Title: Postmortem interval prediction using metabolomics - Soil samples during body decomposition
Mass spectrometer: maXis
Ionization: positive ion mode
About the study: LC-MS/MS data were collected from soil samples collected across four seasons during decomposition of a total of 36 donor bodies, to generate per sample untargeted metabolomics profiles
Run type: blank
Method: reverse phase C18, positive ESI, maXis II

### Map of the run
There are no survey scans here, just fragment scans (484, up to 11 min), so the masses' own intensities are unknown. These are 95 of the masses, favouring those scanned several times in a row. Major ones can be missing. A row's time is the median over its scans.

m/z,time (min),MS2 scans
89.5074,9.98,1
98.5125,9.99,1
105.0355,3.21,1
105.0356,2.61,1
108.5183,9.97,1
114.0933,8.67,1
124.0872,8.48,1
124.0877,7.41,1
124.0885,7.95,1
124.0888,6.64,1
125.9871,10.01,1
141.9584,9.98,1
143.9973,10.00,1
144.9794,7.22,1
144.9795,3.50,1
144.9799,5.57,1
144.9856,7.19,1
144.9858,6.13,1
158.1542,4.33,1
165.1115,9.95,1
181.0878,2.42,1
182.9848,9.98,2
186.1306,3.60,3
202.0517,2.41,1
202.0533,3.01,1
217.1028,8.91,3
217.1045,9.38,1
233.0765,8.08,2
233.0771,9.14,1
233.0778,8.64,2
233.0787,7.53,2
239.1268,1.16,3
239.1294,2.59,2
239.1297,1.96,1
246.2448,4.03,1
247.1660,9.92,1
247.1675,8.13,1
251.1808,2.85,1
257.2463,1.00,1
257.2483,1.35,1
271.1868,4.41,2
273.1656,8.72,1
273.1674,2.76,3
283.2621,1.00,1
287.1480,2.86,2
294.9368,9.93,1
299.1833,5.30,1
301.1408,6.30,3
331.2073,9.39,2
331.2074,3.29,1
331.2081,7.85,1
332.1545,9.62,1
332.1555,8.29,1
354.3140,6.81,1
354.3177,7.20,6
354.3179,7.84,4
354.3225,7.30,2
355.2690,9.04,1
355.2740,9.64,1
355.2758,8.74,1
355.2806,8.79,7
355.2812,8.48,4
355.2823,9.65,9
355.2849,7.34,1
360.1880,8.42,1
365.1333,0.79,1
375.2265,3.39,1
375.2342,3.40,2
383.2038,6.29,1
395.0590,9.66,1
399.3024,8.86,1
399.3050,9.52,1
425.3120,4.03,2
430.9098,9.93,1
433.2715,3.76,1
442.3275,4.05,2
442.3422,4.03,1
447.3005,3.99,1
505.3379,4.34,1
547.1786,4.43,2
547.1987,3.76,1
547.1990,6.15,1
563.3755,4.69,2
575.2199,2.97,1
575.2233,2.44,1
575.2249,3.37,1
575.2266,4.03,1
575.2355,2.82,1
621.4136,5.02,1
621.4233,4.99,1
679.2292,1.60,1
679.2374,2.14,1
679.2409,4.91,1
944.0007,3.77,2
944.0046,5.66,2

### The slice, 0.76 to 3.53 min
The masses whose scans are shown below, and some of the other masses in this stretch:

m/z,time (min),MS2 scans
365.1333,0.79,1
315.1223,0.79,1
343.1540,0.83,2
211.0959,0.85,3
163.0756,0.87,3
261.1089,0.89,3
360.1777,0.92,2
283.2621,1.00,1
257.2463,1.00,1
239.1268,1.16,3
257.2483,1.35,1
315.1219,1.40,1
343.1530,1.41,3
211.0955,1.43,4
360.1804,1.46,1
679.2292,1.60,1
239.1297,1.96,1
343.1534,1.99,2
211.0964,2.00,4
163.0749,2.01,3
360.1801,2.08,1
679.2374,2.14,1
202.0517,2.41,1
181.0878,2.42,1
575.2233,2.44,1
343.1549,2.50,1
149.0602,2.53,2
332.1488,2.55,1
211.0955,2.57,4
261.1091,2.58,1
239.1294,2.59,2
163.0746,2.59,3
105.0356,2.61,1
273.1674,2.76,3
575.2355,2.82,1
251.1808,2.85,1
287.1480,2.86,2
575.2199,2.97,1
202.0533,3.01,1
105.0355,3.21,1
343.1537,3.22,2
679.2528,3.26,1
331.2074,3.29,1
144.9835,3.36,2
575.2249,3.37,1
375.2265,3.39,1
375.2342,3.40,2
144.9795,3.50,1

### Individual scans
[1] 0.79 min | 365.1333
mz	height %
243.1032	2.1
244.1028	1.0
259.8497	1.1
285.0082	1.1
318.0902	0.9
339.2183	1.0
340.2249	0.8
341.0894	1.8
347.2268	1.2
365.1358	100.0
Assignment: Ion formula probably C20H22NaO5+. This ion alone may not settle the call.

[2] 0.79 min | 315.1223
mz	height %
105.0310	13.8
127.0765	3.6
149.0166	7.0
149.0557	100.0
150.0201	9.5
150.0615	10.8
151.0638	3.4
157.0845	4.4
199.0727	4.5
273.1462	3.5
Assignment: Composition C18H19O5+; not identified further. A better scan would help confirm this. Much of the strong signal is not assigned to this ion.

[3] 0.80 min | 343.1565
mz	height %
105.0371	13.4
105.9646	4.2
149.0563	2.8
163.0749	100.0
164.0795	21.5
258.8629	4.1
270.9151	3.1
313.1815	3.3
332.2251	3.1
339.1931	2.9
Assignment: [M+H]+ of C20H22O5, probably Di(propylene glycol) dibenzoate, CC(COCC(C)OC(=O)c1ccccc1)OC(=O)c1ccccc1. A better scan would help confirm this. Confidence 0.73.
Fragment ions:
163.0749 = C10H11O2+ (piece *CC(C)OC(=O)c1ccccc1)
Ranked candidates for C20H22O5 [M+H]+:
Di(propylene glycol) dibenzoate, CC(COCC(C)OC(=O)c1ccccc1)OC(=O)c1ccccc1, p=0.73
3-(3-benzoyloxypropoxy)propyl benzoate, O=C(OCCCOCCCOC(=O)c1ccccc1)c1ccccc1, p=0.06
2-(2-benzoyloxypropoxy)propyl benzoate, CC(COC(=O)c1ccccc1)OCC(C)OC(=O)c1ccccc1, p=0.05
other, p=0.16

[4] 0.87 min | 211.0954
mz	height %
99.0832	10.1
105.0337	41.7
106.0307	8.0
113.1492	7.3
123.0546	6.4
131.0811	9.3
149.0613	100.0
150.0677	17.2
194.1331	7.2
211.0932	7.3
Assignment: [M+H]+ of C11H14O4, probably 2-(2-Hydroxyethoxy)ethyl benzoate, O=C(OCCOCCO)c1ccccc1. Confidence 0.73.
Fragment ions:
105.0337 = C7H5O+ benzoyl
149.0613 = C9H9O2+ (piece *CCOC(=O)c1ccccc1)
Ranked candidates for C11H14O4 [M+H]+:
2-(2-Hydroxyethoxy)ethyl benzoate, O=C(OCCOCCO)c1ccccc1, p=0.73
other, p=0.27

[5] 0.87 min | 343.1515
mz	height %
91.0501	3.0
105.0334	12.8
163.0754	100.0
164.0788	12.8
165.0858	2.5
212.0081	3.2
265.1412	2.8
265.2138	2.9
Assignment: [M+H]+ of C20H22O5; best candidate, uncertain: Di(propylene glycol) dibenzoate, CC(COCC(C)OC(=O)c1ccccc1)OC(=O)c1ccccc1. Confidence 0.61. Class: Benzene and substituted derivatives.
Fragment ions:
105.0334 = C7H5O+
163.0754 = C10H11O2+
Ranked candidates for C20H22O5 [M+H]+:
Di(propylene glycol) dibenzoate, CC(COCC(C)OC(=O)c1ccccc1)OC(=O)c1ccccc1, p=0.61
2-(2-benzoyloxypropoxy)propyl benzoate, CC(COC(=O)c1ccccc1)OCC(C)OC(=O)c1ccccc1, p=0.11
3-(3-benzoyloxypropoxy)propyl benzoate, O=C(OCCCOCCCOC(=O)c1ccccc1)c1ccccc1, p=0.10
2-(1-benzoyloxypropan-2-yloxy)propyl benzoate, CC(COC(=O)c1ccccc1)OC(C)COC(=O)c1ccccc1, p=0.09
other, p=0.09

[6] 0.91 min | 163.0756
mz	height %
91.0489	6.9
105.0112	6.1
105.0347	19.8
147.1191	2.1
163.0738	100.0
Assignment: C10H11O2+; most likely C10H10O2 as [M+H]+. No structure assigned. A better scan would help confirm this. Confidence 0.89.
Fragment ions:
105.0347 = C7H5O+
163.0738 = precursor
Ranked candidates for C10H10O2 [M+H]+:
Benzoylacetone, CC(=O)CC(=O)c1ccccc1, p=0.27
1-cyclopenta-2,4-dien-1-ylidene-5-hydroxypent-3-en-2-one, O=C(C=CCO)C=C1C=CC=C1, p=0.18
Allyl benzoate, C=CCOC(=O)c1ccccc1, p=0.10
other, p=0.45

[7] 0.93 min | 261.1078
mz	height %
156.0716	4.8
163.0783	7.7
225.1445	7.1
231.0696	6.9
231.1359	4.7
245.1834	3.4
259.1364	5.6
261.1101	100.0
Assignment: Composition C13H18NaO4+; not identified further. This ion alone may not settle the call.

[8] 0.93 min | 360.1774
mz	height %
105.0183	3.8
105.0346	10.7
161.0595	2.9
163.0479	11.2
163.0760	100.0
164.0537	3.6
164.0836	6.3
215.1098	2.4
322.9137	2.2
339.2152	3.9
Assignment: [M+NH4]+ of C20H22O5; best candidate, uncertain: Di(propylene glycol) dibenzoate, CC(COCC(C)OC(=O)c1ccccc1)OC(=O)c1ccccc1. Confidence 0.61. Class: Benzene and substituted derivatives.
Fragment ions:
105.0346 = C7H5O+
163.0760 = C10H11O2+
Ranked candidates for C20H22O5 [M+NH4]+:
Di(propylene glycol) dibenzoate, CC(COCC(C)OC(=O)c1ccccc1)OC(=O)c1ccccc1, p=0.61
2-(2-benzoyloxypropoxy)propyl benzoate, CC(COC(=O)c1ccccc1)OCC(C)OC(=O)c1ccccc1, p=0.14
2-(1-benzoyloxypropan-2-yloxy)propyl benzoate, CC(COC(=O)c1ccccc1)OC(C)COC(=O)c1ccccc1, p=0.06
3-(3-benzoyloxypropoxy)propyl benzoate, O=C(OCCCOCCCOC(=O)c1ccccc1)c1ccccc1, p=0.04
other, p=0.15

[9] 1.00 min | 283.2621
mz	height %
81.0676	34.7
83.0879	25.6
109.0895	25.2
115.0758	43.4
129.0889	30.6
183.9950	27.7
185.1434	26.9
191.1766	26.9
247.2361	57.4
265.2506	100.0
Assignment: Tentatively the lipid FA 18:1 (C18H34O2, [M+H]+). Much of the strong signal is not assigned to this ion.

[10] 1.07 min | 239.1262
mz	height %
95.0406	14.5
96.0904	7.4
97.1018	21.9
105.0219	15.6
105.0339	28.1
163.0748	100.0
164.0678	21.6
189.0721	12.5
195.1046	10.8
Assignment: C13H19O4+; most likely C13H18O4 as [M+H]+. No structure assigned. A better scan would help confirm this. Confidence 0.77.
Fragment ions:
97.1018 = C7H13+
105.0339 = C7H5O+
163.0748 = C10H11O2+

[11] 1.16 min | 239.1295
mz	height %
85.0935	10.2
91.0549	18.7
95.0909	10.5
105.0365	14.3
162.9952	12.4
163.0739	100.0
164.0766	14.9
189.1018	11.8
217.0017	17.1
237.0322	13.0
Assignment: C13H19O4+; most likely C13H18O4 as [M+H]+. No structure assigned. Confidence 0.81. Class: Benzene and substituted derivatives. A better scan would help confirm this.
Fragment ions:
91.0549 = C7H7+
163.0739 = C10H11O2+
Ranked candidates for C13H18O4 [M+H]+:
1-(2-hydroxypropoxy)propan-2-yl benzoate, CC(O)COCC(C)OC(=O)c1ccccc1, p=0.29
3-(3-hydroxypropoxy)propyl benzoate, O=C(OCCCOCCCO)c1ccccc1, p=0.10
2-(2-hydroxypropoxy)propyl benzoate, CC(O)COC(C)COC(=O)c1ccccc1, p=0.05
1-(1-hydroxypropan-2-yloxy)propan-2-yl benzoate, CC(CO)OCC(C)OC(=O)c1ccccc1, p=0.05
2-(1-hydroxypropan-2-yloxy)propyl benzoate, CC(CO)OC(C)COC(=O)c1ccccc1, p=0.03
other, p=0.48

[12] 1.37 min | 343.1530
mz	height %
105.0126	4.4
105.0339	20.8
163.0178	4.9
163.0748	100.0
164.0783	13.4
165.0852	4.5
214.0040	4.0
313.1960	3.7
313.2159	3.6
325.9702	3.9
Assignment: [M+H]+ of C20H22O5; best candidate, uncertain: Di(propylene glycol) dibenzoate, CC(COCC(C)OC(=O)c1ccccc1)OC(=O)c1ccccc1. Confidence 0.53. Class: Benzene and substituted derivatives. A better scan would help confirm this.
Fragment ions:
105.0339 = C7H5O+
163.0748 = C10H11O2+
Ranked candidates for C20H22O5 [M+H]+:
Di(propylene glycol) dibenzoate, CC(COCC(C)OC(=O)c1ccccc1)OC(=O)c1ccccc1, p=0.53
2-(2-benzoyloxypropoxy)propyl benzoate, CC(COC(=O)c1ccccc1)OCC(C)OC(=O)c1ccccc1, p=0.18
3-(3-benzoyloxypropoxy)propyl benzoate, O=C(OCCCOCCCOC(=O)c1ccccc1)c1ccccc1, p=0.06
2-(1-benzoyloxypropan-2-yloxy)propyl benzoate, CC(COC(=O)c1ccccc1)OC(C)COC(=O)c1ccccc1, p=0.06
other, p=0.17

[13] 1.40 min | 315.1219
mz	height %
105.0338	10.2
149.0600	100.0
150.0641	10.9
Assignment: Likely Diethylene glycol dibenzoate, O=C(OCCOCCOC(=O)c1ccccc1)c1ccccc1 or a close isomer (C18H18O5, [M+H]+). Confidence 0.89.
Fragment ions:
105.0338 = C7H5O+
149.0600 = C9H9O2+
Ranked candidates for C18H18O5 [M+H]+:
Diethylene glycol dibenzoate, O=C(OCCOCCOC(=O)c1ccccc1)c1ccccc1, p=0.42
other, p=0.58

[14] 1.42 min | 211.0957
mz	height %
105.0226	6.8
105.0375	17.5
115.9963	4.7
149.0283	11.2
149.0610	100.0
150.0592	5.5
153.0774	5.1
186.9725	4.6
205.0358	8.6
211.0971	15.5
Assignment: [M+H]+ of C11H14O4, probably 2-(2-Hydroxyethoxy)ethyl benzoate, O=C(OCCOCCO)c1ccccc1. Confidence 0.77. Class: Benzene and substituted derivatives. A better scan would help confirm this.
Fragment ions:
149.0610 = C9H9O2+ (piece *CCOC(=O)c1ccccc1)
211.0971 = precursor
Ranked candidates for C11H14O4 [M+H]+:
2-(2-Hydroxyethoxy)ethyl benzoate, O=C(OCCOCCO)c1ccccc1, p=0.77
other, p=0.23

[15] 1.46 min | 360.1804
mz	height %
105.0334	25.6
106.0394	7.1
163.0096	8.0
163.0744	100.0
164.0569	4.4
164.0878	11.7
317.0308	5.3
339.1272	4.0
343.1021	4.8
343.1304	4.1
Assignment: [M+NH4]+ of C20H22O5; a weak lead is Di(propylene glycol) dibenzoate, CC(COCC(C)OC(=O)c1ccccc1)OC(=O)c1ccccc1 or something close to it. A better scan would help confirm this. Confidence 0.60.
Fragment ions:
105.0334 = C7H5O+
163.0744 = C10H11O2+
164.0569 = C5H10NO5+
Ranked candidates for C20H22O5 [M+NH4]+:
Di(propylene glycol) dibenzoate, CC(COCC(C)OC(=O)c1ccccc1)OC(=O)c1ccccc1, p=0.26
2-(2-benzoyloxypropoxy)propyl benzoate, CC(COC(=O)c1ccccc1)OCC(C)OC(=O)c1ccccc1, p=0.09
2-(1-benzoyloxypropan-2-yloxy)propyl benzoate, CC(COC(=O)c1ccccc1)OC(C)COC(=O)c1ccccc1, p=0.08
3-(3-benzoyloxypropoxy)propyl benzoate, O=C(OCCCOCCCOC(=O)c1ccccc1)c1ccccc1, p=0.06
other, p=0.51

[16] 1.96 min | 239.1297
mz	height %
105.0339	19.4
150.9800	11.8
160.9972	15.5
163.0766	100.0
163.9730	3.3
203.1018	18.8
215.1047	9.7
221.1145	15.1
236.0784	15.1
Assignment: C13H19O4+; most likely C13H18O4 as [M+H]+. No structure assigned. A better scan would help confirm this. Confidence 0.91.
Fragment ions:
105.0339 = C7H5O+
163.0766 = C10H11O2+
221.1145 = C13H17O3+

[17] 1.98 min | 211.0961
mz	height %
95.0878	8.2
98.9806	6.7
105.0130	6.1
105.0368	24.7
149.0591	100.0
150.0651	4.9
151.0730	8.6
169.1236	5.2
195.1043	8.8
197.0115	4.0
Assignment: [M+H]+ of C11H14O4, probably 2-(2-Hydroxyethoxy)ethyl benzoate, O=C(OCCOCCO)c1ccccc1. Confidence 0.77. Class: Benzene and substituted derivatives. A better scan would help confirm this.
Fragment ions:
149.0591 = C9H9O2+ (piece *CCOC(=O)c1ccccc1)
Ranked candidates for C11H14O4 [M+H]+:
2-(2-Hydroxyethoxy)ethyl benzoate, O=C(OCCOCCO)c1ccccc1, p=0.77
other, p=0.23

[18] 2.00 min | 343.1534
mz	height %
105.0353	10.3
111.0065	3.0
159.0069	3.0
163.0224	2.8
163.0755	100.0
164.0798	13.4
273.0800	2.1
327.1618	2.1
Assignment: [M+H]+ of C20H22O5; best candidate, uncertain: Di(propylene glycol) dibenzoate, CC(COCC(C)OC(=O)c1ccccc1)OC(=O)c1ccccc1. Confidence 0.61. Class: Benzene and substituted derivatives.
Fragment ions:
105.0353 = C7H5O+
163.0755 = C10H11O2+
Ranked candidates for C20H22O5 [M+H]+:
Di(propylene glycol) dibenzoate, CC(COCC(C)OC(=O)c1ccccc1)OC(=O)c1ccccc1, p=0.61
2-(2-benzoyloxypropoxy)propyl benzoate, CC(COC(=O)c1ccccc1)OCC(C)OC(=O)c1ccccc1, p=0.11
3-(3-benzoyloxypropoxy)propyl benzoate, O=C(OCCCOCCCOC(=O)c1ccccc1)c1ccccc1, p=0.10
2-(1-benzoyloxypropan-2-yloxy)propyl benzoate, CC(COC(=O)c1ccccc1)OC(C)COC(=O)c1ccccc1, p=0.09
other, p=0.09

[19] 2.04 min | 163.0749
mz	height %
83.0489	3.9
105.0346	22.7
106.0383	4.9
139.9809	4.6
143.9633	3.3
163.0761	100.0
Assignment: Composition C10H11O2+; not identified further. May be an in-source fragment. Confidence 0.96.
Fragment ions:
83.0489 = C5H7O+
105.0346 = C7H5O+
163.0761 = precursor

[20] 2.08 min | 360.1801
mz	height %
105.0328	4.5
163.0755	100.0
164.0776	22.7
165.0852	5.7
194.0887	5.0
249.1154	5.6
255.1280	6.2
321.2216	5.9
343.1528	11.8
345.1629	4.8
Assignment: [M+NH4]+ of C20H22O5; best candidate, uncertain: Di(propylene glycol) dibenzoate, CC(COCC(C)OC(=O)c1ccccc1)OC(=O)c1ccccc1. Confidence 0.57. Class: Benzene and substituted derivatives.
Fragment ions:
105.0328 = C7H5O+
163.0755 = C10H11O2+
343.1528 = C20H23O5+
Ranked candidates for C20H22O5 [M+NH4]+:
Di(propylene glycol) dibenzoate, CC(COCC(C)OC(=O)c1ccccc1)OC(=O)c1ccccc1, p=0.57
2-(2-benzoyloxypropoxy)propyl benzoate, CC(COC(=O)c1ccccc1)OCC(C)OC(=O)c1ccccc1, p=0.12
2-(1-benzoyloxypropan-2-yloxy)propyl benzoate, CC(COC(=O)c1ccccc1)OC(C)COC(=O)c1ccccc1, p=0.06
3-(3-benzoyloxypropoxy)propyl benzoate, O=C(OCCCOCCCOC(=O)c1ccccc1)c1ccccc1, p=0.04
other, p=0.21

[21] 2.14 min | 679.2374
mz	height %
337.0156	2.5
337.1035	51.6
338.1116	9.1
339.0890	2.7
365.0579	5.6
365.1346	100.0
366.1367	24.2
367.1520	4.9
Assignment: Tentative formulas, best first: C36H39O13+ 0.14; C29H43O18+ 0.10.

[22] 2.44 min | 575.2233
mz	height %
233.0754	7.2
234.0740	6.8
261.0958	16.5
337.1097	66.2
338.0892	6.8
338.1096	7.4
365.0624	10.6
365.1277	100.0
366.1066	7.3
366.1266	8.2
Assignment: Ion formula probably C31H36NaO9+. A better scan would help confirm this. Much of the strong signal is not assigned to this ion.

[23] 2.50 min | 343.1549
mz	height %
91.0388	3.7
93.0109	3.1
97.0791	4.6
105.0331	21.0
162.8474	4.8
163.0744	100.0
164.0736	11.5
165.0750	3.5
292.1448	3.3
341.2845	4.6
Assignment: [M+H]+ of C20H22O5; best candidate, uncertain: Di(propylene glycol) dibenzoate, CC(COCC(C)OC(=O)c1ccccc1)OC(=O)c1ccccc1. Confidence 0.60.
Fragment ions:
105.0331 = C7H5O+
163.0744 = C10H11O2+
Ranked candidates for C20H22O5 [M+H]+:
Di(propylene glycol) dibenzoate, CC(COCC(C)OC(=O)c1ccccc1)OC(=O)c1ccccc1, p=0.60
2-(2-benzoyloxypropoxy)propyl benzoate, CC(COC(=O)c1ccccc1)OCC(C)OC(=O)c1ccccc1, p=0.11
3-(3-benzoyloxypropoxy)propyl benzoate, O=C(OCCCOCCCOC(=O)c1ccccc1)c1ccccc1, p=0.10
2-(1-benzoyloxypropan-2-yloxy)propyl benzoate, CC(COC(=O)c1ccccc1)OC(C)COC(=O)c1ccccc1, p=0.09
other, p=0.10

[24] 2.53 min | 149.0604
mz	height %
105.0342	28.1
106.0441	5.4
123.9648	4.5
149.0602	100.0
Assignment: Composition C9H9O2+; not identified further. May be an in-source fragment. Confidence 0.95.
Fragment ions:
105.0342 = C7H5O+
149.0602 = precursor

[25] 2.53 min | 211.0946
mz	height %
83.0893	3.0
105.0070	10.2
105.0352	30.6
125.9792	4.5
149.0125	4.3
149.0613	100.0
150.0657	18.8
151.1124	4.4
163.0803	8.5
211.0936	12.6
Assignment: [M+H]+ of C11H14O4, probably 2-(2-Hydroxyethoxy)ethyl benzoate, O=C(OCCOCCO)c1ccccc1. Confidence 0.74. Class: Benzene and substituted derivatives.
Fragment ions:
105.0352 = C7H5O+ benzoyl
149.0613 = C9H9O2+ (piece *CCOC(=O)c1ccccc1)
Ranked candidates for C11H14O4 [M+H]+:
2-(2-Hydroxyethoxy)ethyl benzoate, O=C(OCCOCCO)c1ccccc1, p=0.74
other, p=0.26

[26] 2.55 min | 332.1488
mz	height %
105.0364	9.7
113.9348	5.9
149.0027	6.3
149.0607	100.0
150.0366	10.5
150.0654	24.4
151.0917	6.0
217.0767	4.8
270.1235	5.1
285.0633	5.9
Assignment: C18H22NO5+; most likely C18H18O5 as [M+NH4]+. No structure assigned. A better scan would help confirm this. Confidence 0.71.
Fragment ions:
149.0607 = C9H9O2+
Ranked candidates for C18H18O5 [M+NH4]+:
Diethylene glycol dibenzoate, O=C(OCCOCCOC(=O)c1ccccc1)c1ccccc1, p=0.32
other, p=0.68

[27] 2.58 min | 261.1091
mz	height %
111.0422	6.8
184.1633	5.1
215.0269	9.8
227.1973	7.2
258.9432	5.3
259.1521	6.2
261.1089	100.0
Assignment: Composition C13H18NaO4+; not identified further. This ion alone may not settle the call.

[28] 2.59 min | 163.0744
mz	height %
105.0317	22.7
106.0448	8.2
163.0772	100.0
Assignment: Composition C10H11O2+; not identified further. Confidence 1.00.
Fragment ions:
105.0317 = C7H5O+
163.0772 = precursor
Ranked candidates for C10H10O2 [M+H]+:
Benzoylacetone, CC(=O)CC(=O)c1ccccc1, p=0.23
Allyl benzoate, C=CCOC(=O)c1ccccc1, p=0.18
other, p=0.59

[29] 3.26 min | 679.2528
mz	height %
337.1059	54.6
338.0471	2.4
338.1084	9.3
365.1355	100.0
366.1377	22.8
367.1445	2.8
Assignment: Tentative formulas, best first: C40H39O10+ 0.19; C33H43O15+ 0.14.

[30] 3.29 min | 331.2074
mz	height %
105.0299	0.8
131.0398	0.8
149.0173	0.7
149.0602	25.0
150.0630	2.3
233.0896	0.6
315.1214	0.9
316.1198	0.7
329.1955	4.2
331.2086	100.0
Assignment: Composition C15H32NaO6+; not identified further. This ion alone may not settle the call.

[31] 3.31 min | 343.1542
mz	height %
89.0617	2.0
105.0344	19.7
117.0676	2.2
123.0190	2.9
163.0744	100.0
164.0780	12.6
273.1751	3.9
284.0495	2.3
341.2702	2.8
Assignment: [M+H]+ of C20H22O5; best candidate, uncertain: Di(propylene glycol) dibenzoate, CC(COCC(C)OC(=O)c1ccccc1)OC(=O)c1ccccc1. A better scan would help confirm this. Confidence 0.56.
Fragment ions:
105.0344 = C7H5O+
163.0744 = C10H11O2+
Ranked candidates for C20H22O5 [M+H]+:
Di(propylene glycol) dibenzoate, CC(COCC(C)OC(=O)c1ccccc1)OC(=O)c1ccccc1, p=0.56
2-(2-benzoyloxypropoxy)propyl benzoate, CC(COC(=O)c1ccccc1)OCC(C)OC(=O)c1ccccc1, p=0.08
3-(2-benzoyloxypropoxy)propyl benzoate, CC(COCCCOC(=O)c1ccccc1)OC(=O)c1ccccc1, p=0.03
other, p=0.33

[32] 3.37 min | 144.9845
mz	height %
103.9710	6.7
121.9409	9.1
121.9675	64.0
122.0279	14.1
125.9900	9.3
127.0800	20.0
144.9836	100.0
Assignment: Reads as inorganic or metal-containing ion. A better scan would help confirm this. Confidence 0.72.

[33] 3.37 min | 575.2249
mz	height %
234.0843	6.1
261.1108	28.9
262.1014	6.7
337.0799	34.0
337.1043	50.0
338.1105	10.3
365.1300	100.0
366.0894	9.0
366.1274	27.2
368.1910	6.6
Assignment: C31H36NaO9+; most likely C31H36O9 as [M+Na]+. No structure assigned. A better scan would help confirm this. Confidence 0.74.
Fragment ions:
337.0799 = C21H14NaO3+

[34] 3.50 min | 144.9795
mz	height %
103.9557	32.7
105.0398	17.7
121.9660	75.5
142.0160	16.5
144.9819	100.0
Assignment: Reads as inorganic or metal-containing ion. A better scan would help confirm this. Confidence 0.77.

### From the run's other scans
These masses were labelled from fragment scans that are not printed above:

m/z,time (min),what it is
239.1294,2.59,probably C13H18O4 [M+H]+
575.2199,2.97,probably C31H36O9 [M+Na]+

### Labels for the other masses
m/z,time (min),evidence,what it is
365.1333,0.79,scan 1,tentatively C20H22NaO5+
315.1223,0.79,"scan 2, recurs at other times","probably C18H19O5+ (the spectrum may be mixed) (perhaps background, or a peak's tail)"
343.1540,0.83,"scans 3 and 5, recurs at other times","likely Di(propylene glycol) dibenzoate, C20H22O5 [M+H]+, usually a lab contaminant (perhaps background, or a peak's tail)"
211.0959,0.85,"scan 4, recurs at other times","likely 2-(2-Hydroxyethoxy)ethyl benzoate, C11H14O4 [M+H]+, usually a lab contaminant (perhaps background, or a peak's tail)"
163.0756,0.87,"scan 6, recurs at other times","probably C10H10O2 [M+H]+ (perhaps background, or a peak's tail)"
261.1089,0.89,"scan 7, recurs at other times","probably C13H18NaO4+ (perhaps background, or a peak's tail)"
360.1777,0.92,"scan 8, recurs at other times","tentatively Di(propylene glycol) dibenzoate, C20H22O5 [M+NH4]+, usually a lab contaminant (perhaps background, or a peak's tail)"
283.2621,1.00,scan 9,"tentatively FA 18:1, C18H34O2 [M+H]+ (the spectrum may be mixed)"
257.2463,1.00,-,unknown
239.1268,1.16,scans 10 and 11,probably C13H18O4 [M+H]+
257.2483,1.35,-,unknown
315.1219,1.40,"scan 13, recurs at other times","likely Diethylene glycol dibenzoate or an isomer, C18H18O5 [M+H]+, usually a lab contaminant (perhaps background, or a peak's tail)"
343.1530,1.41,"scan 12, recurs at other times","tentatively Di(propylene glycol) dibenzoate, C20H22O5 [M+H]+, usually a lab contaminant (perhaps background, or a peak's tail)"
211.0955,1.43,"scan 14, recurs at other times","likely 2-(2-Hydroxyethoxy)ethyl benzoate, C11H14O4 [M+H]+, usually a lab contaminant (perhaps background, or a peak's tail)"
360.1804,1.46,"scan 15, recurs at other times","tentatively Di(propylene glycol) dibenzoate or an isomer, C20H22O5 [M+NH4]+, usually a lab contaminant (perhaps background, or a peak's tail)"
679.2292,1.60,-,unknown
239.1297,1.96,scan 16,probably C13H18O4 [M+H]+
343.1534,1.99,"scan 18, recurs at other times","tentatively Di(propylene glycol) dibenzoate, C20H22O5 [M+H]+, usually a lab contaminant (perhaps background, or a peak's tail)"
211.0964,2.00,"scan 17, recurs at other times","likely 2-(2-Hydroxyethoxy)ethyl benzoate, C11H14O4 [M+H]+, usually a lab contaminant (perhaps background, or a peak's tail)"
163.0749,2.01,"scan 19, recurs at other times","C10H11O2+ (perhaps background, or a peak's tail)"
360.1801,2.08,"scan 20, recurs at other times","tentatively Di(propylene glycol) dibenzoate, C20H22O5 [M+NH4]+, usually a lab contaminant (perhaps background, or a peak's tail)"
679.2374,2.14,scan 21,unknown
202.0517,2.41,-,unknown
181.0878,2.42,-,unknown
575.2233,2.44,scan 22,tentatively C31H36NaO9+ (the spectrum may be mixed)
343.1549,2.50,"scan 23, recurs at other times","tentatively Di(propylene glycol) dibenzoate, C20H22O5 [M+H]+, usually a lab contaminant (perhaps background, or a peak's tail)"
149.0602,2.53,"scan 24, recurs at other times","probably C9H9O2+ (perhaps background, or a peak's tail)"
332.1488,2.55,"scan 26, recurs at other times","probably C18H18O5 [M+NH4]+ (perhaps background, or a peak's tail)"
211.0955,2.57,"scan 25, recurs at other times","likely 2-(2-Hydroxyethoxy)ethyl benzoate, C11H14O4 [M+H]+, usually a lab contaminant (perhaps background, or a peak's tail)"
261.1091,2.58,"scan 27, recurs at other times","probably C13H18NaO4+ (perhaps background, or a peak's tail)"
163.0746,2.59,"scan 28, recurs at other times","C10H11O2+ (perhaps background, or a peak's tail)"
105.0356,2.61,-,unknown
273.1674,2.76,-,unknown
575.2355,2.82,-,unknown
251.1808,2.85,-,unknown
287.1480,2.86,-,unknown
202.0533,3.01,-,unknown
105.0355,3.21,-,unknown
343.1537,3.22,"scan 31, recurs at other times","tentatively Di(propylene glycol) dibenzoate, C20H22O5 [M+H]+, usually a lab contaminant (perhaps background, or a peak's tail)"
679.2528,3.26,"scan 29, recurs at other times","unknown (perhaps background, or a peak's tail)"
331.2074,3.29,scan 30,probably C15H32NaO6+
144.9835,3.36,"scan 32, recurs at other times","probably an inorganic or metal-containing ion (perhaps background, or a peak's tail)"
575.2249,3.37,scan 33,probably C31H36O9 [M+Na]+
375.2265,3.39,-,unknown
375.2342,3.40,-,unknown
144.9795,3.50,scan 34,probably an inorganic or metal-containing ion